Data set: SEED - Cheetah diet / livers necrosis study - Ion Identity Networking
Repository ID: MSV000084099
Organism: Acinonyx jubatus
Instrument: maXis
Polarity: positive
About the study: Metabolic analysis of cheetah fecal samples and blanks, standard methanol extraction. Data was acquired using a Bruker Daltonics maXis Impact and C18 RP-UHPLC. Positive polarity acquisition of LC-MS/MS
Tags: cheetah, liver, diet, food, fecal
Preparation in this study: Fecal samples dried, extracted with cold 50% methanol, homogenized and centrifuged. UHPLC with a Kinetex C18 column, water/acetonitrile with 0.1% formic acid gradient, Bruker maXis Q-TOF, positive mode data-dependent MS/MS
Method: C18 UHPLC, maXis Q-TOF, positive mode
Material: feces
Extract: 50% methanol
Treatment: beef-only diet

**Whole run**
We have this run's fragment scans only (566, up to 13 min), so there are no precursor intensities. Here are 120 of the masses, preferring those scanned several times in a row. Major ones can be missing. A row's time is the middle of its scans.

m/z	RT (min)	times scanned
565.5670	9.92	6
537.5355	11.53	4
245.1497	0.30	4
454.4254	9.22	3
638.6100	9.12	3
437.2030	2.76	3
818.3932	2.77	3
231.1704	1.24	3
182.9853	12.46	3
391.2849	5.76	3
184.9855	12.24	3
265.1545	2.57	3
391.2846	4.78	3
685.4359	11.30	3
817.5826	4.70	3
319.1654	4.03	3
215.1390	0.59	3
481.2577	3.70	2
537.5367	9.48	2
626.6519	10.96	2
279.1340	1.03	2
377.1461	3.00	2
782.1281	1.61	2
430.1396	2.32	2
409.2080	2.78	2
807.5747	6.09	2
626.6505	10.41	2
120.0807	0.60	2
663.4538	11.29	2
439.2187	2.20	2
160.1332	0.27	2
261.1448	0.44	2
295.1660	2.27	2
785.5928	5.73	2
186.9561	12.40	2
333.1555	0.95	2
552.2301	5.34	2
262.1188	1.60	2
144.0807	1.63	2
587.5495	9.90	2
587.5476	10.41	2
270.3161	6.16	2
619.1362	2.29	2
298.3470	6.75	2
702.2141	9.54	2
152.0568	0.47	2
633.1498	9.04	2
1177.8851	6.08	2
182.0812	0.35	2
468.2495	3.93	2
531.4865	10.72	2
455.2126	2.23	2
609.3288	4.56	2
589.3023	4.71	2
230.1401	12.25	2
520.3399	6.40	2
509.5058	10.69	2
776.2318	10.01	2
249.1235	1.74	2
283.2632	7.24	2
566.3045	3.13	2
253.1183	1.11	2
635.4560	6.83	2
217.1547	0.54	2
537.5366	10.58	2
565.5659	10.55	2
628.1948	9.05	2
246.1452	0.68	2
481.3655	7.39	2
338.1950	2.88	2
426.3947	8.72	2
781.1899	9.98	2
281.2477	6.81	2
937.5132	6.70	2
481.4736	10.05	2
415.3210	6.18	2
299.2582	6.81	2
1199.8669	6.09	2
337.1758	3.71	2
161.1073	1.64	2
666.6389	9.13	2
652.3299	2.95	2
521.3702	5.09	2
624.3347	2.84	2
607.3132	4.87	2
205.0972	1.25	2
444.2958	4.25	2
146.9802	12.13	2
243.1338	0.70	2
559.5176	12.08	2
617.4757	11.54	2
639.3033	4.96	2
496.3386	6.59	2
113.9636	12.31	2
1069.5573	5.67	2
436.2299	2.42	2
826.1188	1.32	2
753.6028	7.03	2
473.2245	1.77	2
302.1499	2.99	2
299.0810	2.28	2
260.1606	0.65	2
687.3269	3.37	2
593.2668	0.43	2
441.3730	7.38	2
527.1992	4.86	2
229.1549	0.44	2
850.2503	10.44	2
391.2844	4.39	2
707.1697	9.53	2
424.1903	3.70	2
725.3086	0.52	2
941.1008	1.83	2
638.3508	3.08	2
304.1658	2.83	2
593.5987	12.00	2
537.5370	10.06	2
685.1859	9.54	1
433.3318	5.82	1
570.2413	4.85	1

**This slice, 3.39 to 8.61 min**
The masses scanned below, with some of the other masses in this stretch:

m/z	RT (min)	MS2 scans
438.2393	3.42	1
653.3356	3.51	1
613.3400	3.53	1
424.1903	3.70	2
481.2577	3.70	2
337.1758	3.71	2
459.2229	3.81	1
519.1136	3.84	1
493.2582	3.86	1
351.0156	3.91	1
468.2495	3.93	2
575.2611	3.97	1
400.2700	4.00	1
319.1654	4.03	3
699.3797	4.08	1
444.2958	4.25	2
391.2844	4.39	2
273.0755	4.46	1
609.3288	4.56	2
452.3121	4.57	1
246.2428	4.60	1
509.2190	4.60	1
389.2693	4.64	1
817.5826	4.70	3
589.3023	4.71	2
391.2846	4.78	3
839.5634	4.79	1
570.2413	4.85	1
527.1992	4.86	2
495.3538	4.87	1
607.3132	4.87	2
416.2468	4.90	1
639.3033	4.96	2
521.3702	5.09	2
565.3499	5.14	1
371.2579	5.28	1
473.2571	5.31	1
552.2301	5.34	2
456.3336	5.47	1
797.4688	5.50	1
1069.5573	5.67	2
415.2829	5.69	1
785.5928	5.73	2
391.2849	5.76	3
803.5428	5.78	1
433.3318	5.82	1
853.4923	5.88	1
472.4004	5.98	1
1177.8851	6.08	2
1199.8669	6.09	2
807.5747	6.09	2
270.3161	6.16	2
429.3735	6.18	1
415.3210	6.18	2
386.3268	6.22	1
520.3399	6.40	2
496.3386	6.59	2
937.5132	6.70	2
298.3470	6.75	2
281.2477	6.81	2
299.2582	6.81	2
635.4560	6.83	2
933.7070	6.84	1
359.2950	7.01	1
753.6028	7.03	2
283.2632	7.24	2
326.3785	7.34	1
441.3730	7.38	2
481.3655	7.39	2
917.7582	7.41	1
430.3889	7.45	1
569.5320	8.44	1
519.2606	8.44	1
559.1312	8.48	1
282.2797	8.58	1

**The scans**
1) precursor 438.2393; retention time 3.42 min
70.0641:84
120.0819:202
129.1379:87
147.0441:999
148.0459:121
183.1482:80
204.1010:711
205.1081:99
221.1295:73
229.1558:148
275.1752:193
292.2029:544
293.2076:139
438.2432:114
[M+H]+ of C25H31N3O4; a weak lead is Dicoumaroyl Spermidine, O=C(C=Cc1ccc(O)cc1)NCCCCNCCCNC(=O)C=Cc1ccc(O)cc1 or something close to it. (p = 0.60).
Peaks: 438.2432 C25H32N3O4+ (precursor); 292.2029 C18H28O3+•; 275.1752 C16H23N2O2+; 204.1010 C12H14NO2+; 183.1482 C10H19N2O+; 147.0441 C9H7O2+; 129.1379 C7H17N2+
Candidates for C25H31N3O4 [M+H]+, with the chance of each: Dicoumaroyl Spermidine, O=C(C=Cc1ccc(O)cc1)NCCCCNCCCNC(=O)C=Cc1ccc(O)cc1: 0.49; O=C1CC(c2ccc(O)cc2)NCCCN(C(=O)C=Cc2ccc(O)cc2)CCCCN1: 0.09; O=C1CC(c2ccc(O)cc2)NCCCCN(C(=O)C=Cc2ccc(O)cc2)CCCN1 (in silico): 0.03; something else: 0.39

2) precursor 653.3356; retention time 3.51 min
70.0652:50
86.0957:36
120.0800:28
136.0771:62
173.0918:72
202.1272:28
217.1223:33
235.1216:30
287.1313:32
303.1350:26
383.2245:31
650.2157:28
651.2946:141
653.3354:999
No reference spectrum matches. No confident formula. Low-mass fragments fit 173.0918 C7H13N2O3+, 70.0652 C4H8N+. Often a marker: 70.0652 (proline immonium); isomers are possible.

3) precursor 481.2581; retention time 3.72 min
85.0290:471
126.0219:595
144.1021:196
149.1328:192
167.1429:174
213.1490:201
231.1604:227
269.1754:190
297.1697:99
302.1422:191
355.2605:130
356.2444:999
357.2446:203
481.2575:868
C21H41N2O8S+; most likely C21H40N2O8S as [M+H]+. No structure assigned. (p = 0.96). Class: Fatty Acyls.
Peaks: 481.2575 C21H41N2O8S+ (precursor); 302.1422 C14H24NO4S+; 297.1697 C16H25O5+; 269.1754 C15H25O4+; 213.1490 C12H21O3+; 167.1429 C11H19O+; 149.1328 C11H17+; 144.1021 C7H14NO2+; 126.0219 C2H8NO3S+; 85.0290 C4H5O2+
Candidates for C21H40N2O8S [M+H]+, with the chance of each: C[N+](C)(C)CC(CC(=O)[O-])OC(=O)CCCCCCCCCCC(=O)NCCS(=O)(=O)O (in silico): 0.22; something else: 0.78

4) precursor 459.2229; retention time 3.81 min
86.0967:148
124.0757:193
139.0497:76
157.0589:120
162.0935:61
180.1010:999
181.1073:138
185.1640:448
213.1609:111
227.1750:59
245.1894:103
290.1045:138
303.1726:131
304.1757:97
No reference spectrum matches. No confident formula. Low-mass fragments fit 139.0497 C6H7N2O2+, 124.0757 C7H10NO+, 86.0967 C5H12N+.

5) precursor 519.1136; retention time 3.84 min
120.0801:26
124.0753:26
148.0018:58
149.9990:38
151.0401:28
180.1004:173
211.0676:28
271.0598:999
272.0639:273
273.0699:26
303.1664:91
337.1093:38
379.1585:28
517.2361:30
[M+H]+ of C24H22O13; a weak lead is Malonylgenistin, O=C(O)CC(=O)OCC1OC(Oc2cc(O)c3c(=O)c(-c4ccc(O)cc4)coc3c2)C(O)C(O)C1O or something close to it. Another ion of the same compound would help confirm this. (p = 0.56).
Peaks: 271.0598 C15H11O5+

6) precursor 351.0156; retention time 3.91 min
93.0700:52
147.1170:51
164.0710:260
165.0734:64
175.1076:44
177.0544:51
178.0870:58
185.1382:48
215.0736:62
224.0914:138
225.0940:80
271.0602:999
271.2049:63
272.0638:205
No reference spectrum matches. No confident formula. Low-mass fragments fit 147.1170 C11H15+, 93.0700 C7H9+.

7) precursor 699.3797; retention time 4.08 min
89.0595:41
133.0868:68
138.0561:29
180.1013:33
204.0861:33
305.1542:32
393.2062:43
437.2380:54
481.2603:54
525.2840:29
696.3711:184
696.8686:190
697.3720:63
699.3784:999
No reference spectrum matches. No confident formula. Low-mass fragments fit 89.0595 C4H9O2+. Often a marker: 89.0595 (polyethylene glycol unit); isomers are possible.

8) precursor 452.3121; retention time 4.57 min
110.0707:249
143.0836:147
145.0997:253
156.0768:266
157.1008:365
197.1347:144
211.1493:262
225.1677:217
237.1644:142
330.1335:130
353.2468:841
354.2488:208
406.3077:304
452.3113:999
Ion formula probably C24H42N3O5+. (p = 0.80).
Peaks: 452.3113 C24H42N3O5+ (precursor); 406.3077 C23H40N3O3+ loss of CH2O2; 353.2468 C22H31N3O+•; 237.1644 C18H21+; 157.1008 C12H13+; 156.0768 C6H10N3O2+; 110.0707 C5H8N3+

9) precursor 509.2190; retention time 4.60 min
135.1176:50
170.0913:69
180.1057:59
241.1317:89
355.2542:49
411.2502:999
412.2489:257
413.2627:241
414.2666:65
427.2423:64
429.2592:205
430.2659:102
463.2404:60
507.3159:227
Ion formula probably C24H38NaO8S+. The call may need more than this one scan.

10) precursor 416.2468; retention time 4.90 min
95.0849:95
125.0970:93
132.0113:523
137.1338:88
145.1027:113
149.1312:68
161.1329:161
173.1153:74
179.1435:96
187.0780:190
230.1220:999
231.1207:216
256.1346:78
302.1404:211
Ion formula probably C21H38NO5S+. A better scan would help confirm this.

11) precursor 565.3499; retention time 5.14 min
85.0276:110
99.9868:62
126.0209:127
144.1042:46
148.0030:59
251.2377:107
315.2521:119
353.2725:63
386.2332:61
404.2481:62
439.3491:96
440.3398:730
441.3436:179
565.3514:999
C27H53N2O8S+; most likely C27H52N2O8S as [M+H]+. No structure assigned.

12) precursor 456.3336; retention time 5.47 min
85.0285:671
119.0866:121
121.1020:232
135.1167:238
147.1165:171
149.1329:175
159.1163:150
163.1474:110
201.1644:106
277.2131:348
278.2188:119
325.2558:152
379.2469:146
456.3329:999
Ion formula probably C26H42N5O2+. (p = 0.52).
Peaks: 456.3329 C26H42N5O2+ (precursor); 201.1644 C15H21+; 163.1474 C12H19+; 159.1163 C12H15+; 149.1329 C11H17+; 147.1165 C11H15+; 135.1167 C10H15+; 121.1020 C9H13+; 85.0285 C4H5O2+
Candidates for C26H38N4O2 [M+NH4]+, with the chance of each: CC(C(=O)C1CCC2C3CCC4CC(C)(O)CCC4(C)C3CCC12C)n1ncc(C#N)n1: 0.15; something else: 0.85

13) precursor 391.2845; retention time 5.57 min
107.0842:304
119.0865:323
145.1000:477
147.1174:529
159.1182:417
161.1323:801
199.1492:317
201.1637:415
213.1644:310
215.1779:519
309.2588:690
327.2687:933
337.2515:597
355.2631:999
12-Ketolithocholic acid, C24H38O4, [M+H]+, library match (level 2). SMILES C1(=O)CC2C(CCC3CC(O)CCC32C)C2CCC(C(C)CCC(=O)O)C12C. Compound class: Steroids and steroid derivatives.
Peaks: 355.2631 C24H35O2+ loss of 2 H2O; 327.2687 C23H35O+ loss of CH2O2 + H2O; 213.1644 C16H21+; 201.1637 C15H21+; 161.1323 C12H17+; 147.1174 C11H15+

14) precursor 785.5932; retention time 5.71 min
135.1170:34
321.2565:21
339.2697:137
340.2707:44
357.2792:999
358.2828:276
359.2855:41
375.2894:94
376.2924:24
Ion formula C48H81O8+; adduct and structure open. (p = 1.00). Class: Steroids and steroid derivatives.
Peaks: 375.2894 C24H39O3+; 357.2792 C24H37O2+

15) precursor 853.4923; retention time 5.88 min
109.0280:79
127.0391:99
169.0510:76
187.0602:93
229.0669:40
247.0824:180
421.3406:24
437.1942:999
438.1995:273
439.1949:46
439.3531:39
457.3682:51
C45H73O15+; most likely C45H72O15 as [M+H]+. No structure assigned.

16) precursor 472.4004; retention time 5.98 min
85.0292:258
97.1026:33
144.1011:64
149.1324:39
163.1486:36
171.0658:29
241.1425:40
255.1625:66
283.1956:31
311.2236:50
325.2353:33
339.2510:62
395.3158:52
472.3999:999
CAR 20:0;O, C27H53NO5, [M+H]+; acylcarnitine by its class-specific fragments.
Peaks: 472.3999 C27H54NO5+ (precursor); 395.3158 C24H43O4+; 241.1425 C13H21O4+; 171.0658 C8H11O4+; 163.1486 C12H19+; 149.1324 C11H17+; 144.1011 C7H14NO2+; 85.0292 C4H5O2+

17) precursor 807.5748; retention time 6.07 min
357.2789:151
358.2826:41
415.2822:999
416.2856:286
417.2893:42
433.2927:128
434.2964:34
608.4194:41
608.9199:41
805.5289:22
Ion formula C48H80NaO8+; adduct and structure open. (p = 1.00). Class: Steroids and steroid derivatives.
Peaks: 433.2927 C24H42NaO5+; 415.2822 C24H40NaO4+; 357.2789 C24H37O2+

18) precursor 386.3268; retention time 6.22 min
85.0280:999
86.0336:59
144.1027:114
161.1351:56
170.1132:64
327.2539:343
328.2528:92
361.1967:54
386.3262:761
Fragments are those of a acylcarnitine. Mass fits CAR 15:0, C22H43NO4, as [M+H]+. The spectrum gives chain length, not branching or attachment site.
Peaks: 386.3262 C22H44NO4+ (precursor); 327.2539 C19H35O4+ loss of C3H9N; 144.1027 C7H14NO2+; 85.0280 C4H5O2+

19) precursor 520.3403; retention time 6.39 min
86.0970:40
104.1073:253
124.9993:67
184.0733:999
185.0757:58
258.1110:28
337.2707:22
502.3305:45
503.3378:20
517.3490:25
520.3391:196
Level 3: LPC 18:2 | C26H50NO7P | [M+H]+.
Peaks: 520.3391 C26H51NO7P+ (precursor); 502.3305 C26H49NO6P+ loss of H2O; 184.0733 C5H15NO4P+; 124.9993 C2H6O4P+; 104.1073 C5H14NO+; 86.0970 C5H12N+

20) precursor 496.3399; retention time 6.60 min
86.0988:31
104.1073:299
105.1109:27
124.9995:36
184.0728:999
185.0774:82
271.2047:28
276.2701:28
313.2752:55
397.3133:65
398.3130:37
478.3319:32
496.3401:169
Level 3: LPC 16:0 | C24H50NO7P | [M+H]+.
Peaks: 496.3401 C24H51NO7P+ (precursor); 184.0728 C5H15NO4P+; 104.1073 C5H14NO+

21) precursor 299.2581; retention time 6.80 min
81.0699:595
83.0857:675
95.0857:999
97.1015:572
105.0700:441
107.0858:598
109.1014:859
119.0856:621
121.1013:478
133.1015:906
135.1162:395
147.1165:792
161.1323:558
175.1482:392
Tentatively the lipid FA 18:1;O (C18H34O3, [M+H]+). (p = 0.51).
Peaks: 161.1323 C12H17+; 147.1165 C11H15+; 135.1162 C10H15+; 133.1015 C10H13+; 121.1013 C9H13+; 119.0856 C9H11+; 109.1014 C8H13+; 107.0858 C8H11+; 105.0700 C8H9+; 97.1015 C7H13+; 95.0857 C7H11+; 83.0857 C6H11+; 81.0699 C6H9+

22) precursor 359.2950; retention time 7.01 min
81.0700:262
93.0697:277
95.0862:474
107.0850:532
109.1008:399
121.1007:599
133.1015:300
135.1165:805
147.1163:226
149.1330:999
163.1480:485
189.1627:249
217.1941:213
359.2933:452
[M+H-H2O]+ of C24H40O3; best candidate, uncertain: Lithocholic acid, CC(CCC(=O)O)C1CCC2C3CCC4CC(O)CCC4(C)C3CCC12C. (p = 0.60). Class: Steroids and steroid derivatives.
Peaks: 359.2933 C24H39O2+ (precursor); 217.1941 C16H25+; 163.1480 C12H19+; 149.1330 C11H17+; 147.1163 C11H15+; 135.1165 C10H15+; 133.1015 C10H13+; 121.1007 C9H13+; 109.1008 C8H13+; 107.0850 C8H11+; 95.0862 C7H11+; 93.0697 C7H9+; 81.0700 C6H9+
Candidates for C24H40O3 [M+H-H2O]+, with the chance of each: Lithocholic acid, CC(CCC(=O)O)C1CCC2C3CCC4CC(O)CCC4(C)C3CCC12C: 0.60; CC(CCC(=O)O)C1CCC2C3CCC4CCCC(O)C4(C)C3CCC12C: 0.04; 7alpha-Hydroxy-5beta-cholan-24-oic Acid, CC(CCC(=O)O)C1CCC2C3C(O)CC4CCCCC4(C)C3CCC12C: 0.03; something else: 0.33

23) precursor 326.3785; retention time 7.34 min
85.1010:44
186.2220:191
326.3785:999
Didecyl-dimethylammonium, CCCCCCCCCC[N+](C)(C)CCCCCCCCCC or a close isomer (C22H48N, [M]+). (p = 0.91). Class: Organonitrogen compounds.
Peaks: 326.3785 C22H48N+ (precursor); 186.2220 C12H28N+; 85.1010 C6H13+

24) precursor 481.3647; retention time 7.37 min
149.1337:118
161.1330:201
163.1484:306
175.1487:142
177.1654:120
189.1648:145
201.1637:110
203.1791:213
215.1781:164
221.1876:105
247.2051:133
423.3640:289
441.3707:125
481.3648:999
C30H50NaO3+; most likely C30H50O3 as [M+Na]+. No structure assigned. (p = 0.86).
Peaks: 481.3648 C30H50NaO3+ (precursor); 247.2051 C17H27O+; 221.1876 C13H26NaO+; 203.1791 C15H23+; 201.1637 C15H21+; 175.1487 C13H19+; 163.1484 C12H19+; 161.1330 C12H17+

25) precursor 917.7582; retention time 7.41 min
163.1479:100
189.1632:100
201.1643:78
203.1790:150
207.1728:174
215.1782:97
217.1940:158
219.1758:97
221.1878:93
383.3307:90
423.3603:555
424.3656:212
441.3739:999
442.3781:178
Ion formula C60H101O6+; adduct and structure open.

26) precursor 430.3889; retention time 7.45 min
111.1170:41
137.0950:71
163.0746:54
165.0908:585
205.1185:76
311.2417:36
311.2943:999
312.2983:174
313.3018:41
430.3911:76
Ion formula C25H52NO4+; adduct and structure open. A better scan would help confirm this. (p = 0.94).
Peaks: 430.3911 C25H52NO4+ (precursor); 311.2943 C20H39O2+; 165.0908 C10H13O2+; 111.1170 C8H15+

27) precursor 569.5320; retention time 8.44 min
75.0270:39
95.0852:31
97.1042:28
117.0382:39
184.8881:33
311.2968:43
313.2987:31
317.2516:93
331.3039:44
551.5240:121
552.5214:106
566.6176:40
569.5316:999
Likely inorganic or metal-containing ion. A better scan would help confirm this. (p = 0.78)

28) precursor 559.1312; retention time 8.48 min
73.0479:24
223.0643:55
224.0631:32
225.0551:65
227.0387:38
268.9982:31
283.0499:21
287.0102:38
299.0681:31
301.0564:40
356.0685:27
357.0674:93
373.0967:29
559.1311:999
Likely siloxane background ion. A better scan would help confirm this. (p = 0.93)

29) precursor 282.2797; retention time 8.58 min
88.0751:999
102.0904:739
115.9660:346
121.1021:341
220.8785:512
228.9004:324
C18H36NO+; most likely C18H35NO as [M+H]+. No structure assigned. (p = 0.83).
Peaks: 121.1021 C9H13+; 102.0904 C5H12NO+; 88.0751 C4H10NO+

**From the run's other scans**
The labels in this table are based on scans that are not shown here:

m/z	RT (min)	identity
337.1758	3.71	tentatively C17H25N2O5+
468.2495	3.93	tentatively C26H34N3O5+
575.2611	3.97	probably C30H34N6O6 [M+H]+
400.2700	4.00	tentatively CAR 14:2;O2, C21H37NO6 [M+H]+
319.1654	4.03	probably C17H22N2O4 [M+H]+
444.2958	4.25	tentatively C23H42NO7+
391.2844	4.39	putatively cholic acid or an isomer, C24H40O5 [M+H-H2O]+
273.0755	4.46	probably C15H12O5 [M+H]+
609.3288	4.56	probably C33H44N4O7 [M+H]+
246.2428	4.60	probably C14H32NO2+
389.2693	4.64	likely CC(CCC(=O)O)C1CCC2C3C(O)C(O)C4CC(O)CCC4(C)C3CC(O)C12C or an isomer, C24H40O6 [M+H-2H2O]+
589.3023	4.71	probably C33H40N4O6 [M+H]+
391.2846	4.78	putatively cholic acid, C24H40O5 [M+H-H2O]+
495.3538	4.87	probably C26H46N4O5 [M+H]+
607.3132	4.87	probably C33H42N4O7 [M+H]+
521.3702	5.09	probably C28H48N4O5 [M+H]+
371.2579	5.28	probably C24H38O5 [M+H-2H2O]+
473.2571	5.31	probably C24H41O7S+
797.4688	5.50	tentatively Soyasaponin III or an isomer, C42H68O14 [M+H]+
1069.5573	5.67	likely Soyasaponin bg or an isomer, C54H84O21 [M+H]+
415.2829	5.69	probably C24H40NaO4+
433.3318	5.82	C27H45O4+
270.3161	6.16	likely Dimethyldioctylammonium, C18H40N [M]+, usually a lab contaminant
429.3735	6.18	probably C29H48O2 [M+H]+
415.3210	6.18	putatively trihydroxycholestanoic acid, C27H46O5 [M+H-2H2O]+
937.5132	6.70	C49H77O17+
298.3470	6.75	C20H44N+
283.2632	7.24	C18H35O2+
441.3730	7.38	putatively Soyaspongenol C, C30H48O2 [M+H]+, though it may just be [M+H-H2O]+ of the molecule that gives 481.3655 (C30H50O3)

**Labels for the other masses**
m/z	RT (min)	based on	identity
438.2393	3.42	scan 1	tentatively Dicoumaroyl Spermidine or an isomer, C25H31N3O4 [M+H]+
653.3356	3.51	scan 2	unlabelled
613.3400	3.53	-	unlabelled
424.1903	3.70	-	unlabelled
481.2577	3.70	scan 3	probably C21H40N2O8S [M+H]+
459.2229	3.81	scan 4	unlabelled
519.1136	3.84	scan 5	tentatively Malonylgenistin or an isomer, C24H22O13 [M+H]+
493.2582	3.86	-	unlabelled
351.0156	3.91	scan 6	unlabelled
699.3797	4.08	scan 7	unlabelled
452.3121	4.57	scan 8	tentatively C24H42N3O5+
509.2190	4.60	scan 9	tentatively C24H38NaO8S+
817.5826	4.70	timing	probably [2M+H]+ of the molecule that gives 391.2846 (putatively cholic acid)
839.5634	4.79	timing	probably [2M+Na]+ of the molecule that gives 391.2846 (putatively cholic acid)
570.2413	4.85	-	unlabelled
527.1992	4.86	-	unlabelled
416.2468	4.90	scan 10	tentatively C21H38NO5S+
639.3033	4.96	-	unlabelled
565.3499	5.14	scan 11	probably C27H52N2O8S [M+H]+
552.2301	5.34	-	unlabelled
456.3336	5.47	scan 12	tentatively C26H42N5O2+
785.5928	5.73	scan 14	C48H81O8+
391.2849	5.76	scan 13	putatively 12-Ketolithocholic acid, C24H38O4 [M+H]+
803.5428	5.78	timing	probably [2M+Na]+ of the molecule that gives 391.2849 (putatively 12-Ketolithocholic acid)
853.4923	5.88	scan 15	probably C45H72O15 [M+H]+
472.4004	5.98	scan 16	CAR 20:0;O, C27H53NO5 [M+H]+
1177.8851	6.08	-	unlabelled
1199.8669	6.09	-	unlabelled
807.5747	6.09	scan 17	C48H80NaO8+
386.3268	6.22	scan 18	CAR 15:0, C22H43NO4 [M+H]+
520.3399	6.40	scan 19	LPC 18:2, C26H50NO7P [M+H]+
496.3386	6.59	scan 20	LPC 16:0, C24H50NO7P [M+H]+
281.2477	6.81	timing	probably [M+H-H2O]+ of the molecule that gives 299.2582 (tentatively FA 18:1;O)
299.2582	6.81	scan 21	tentatively FA 18:1;O, C18H34O3 [M+H]+
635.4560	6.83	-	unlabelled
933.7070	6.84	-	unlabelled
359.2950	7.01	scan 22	tentatively Lithocholic acid, C24H40O3 [M+H-H2O]+
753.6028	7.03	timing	probably [2M+H]+ of the molecule that gives 359.2950 (tentatively Lithocholic acid)
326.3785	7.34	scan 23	Didecyl-dimethylammonium or an isomer, C22H48N [M]+, usually a lab contaminant
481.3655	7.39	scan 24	probably C30H50O3 [M+Na]+
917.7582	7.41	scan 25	probably C60H101O6+
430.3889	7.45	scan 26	probably C25H52NO4+
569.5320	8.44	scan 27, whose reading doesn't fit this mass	unlabelled
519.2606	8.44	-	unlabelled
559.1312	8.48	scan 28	probably a siloxane background ion
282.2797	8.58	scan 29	probably C18H35NO [M+H]+

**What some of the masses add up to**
- At 4.78 min, 3 masses probably come from one molecule, putatively cholic acid (C24H40O5): 391.2846 [M+H-H2O]+, 817.5826 [2M+H]+ and 839.5634 [2M+Na]+.
- At 5.76 min, 2 masses probably come from one molecule, putatively 12-Ketolithocholic acid (C24H38O4): 391.2849 [M+H]+ and 803.5428 [2M+Na]+.
- At 6.81 min, 2 masses probably come from one molecule, tentatively FA 18:1;O (C18H34O3): 299.2582 [M+H]+ and 281.2477 [M+H-H2O]+.
- At 7.01 min, 2 masses probably come from one molecule, tentatively Lithocholic acid (C24H40O3): 359.2950 [M+H-H2O]+ and 753.6028 [2M+H]+.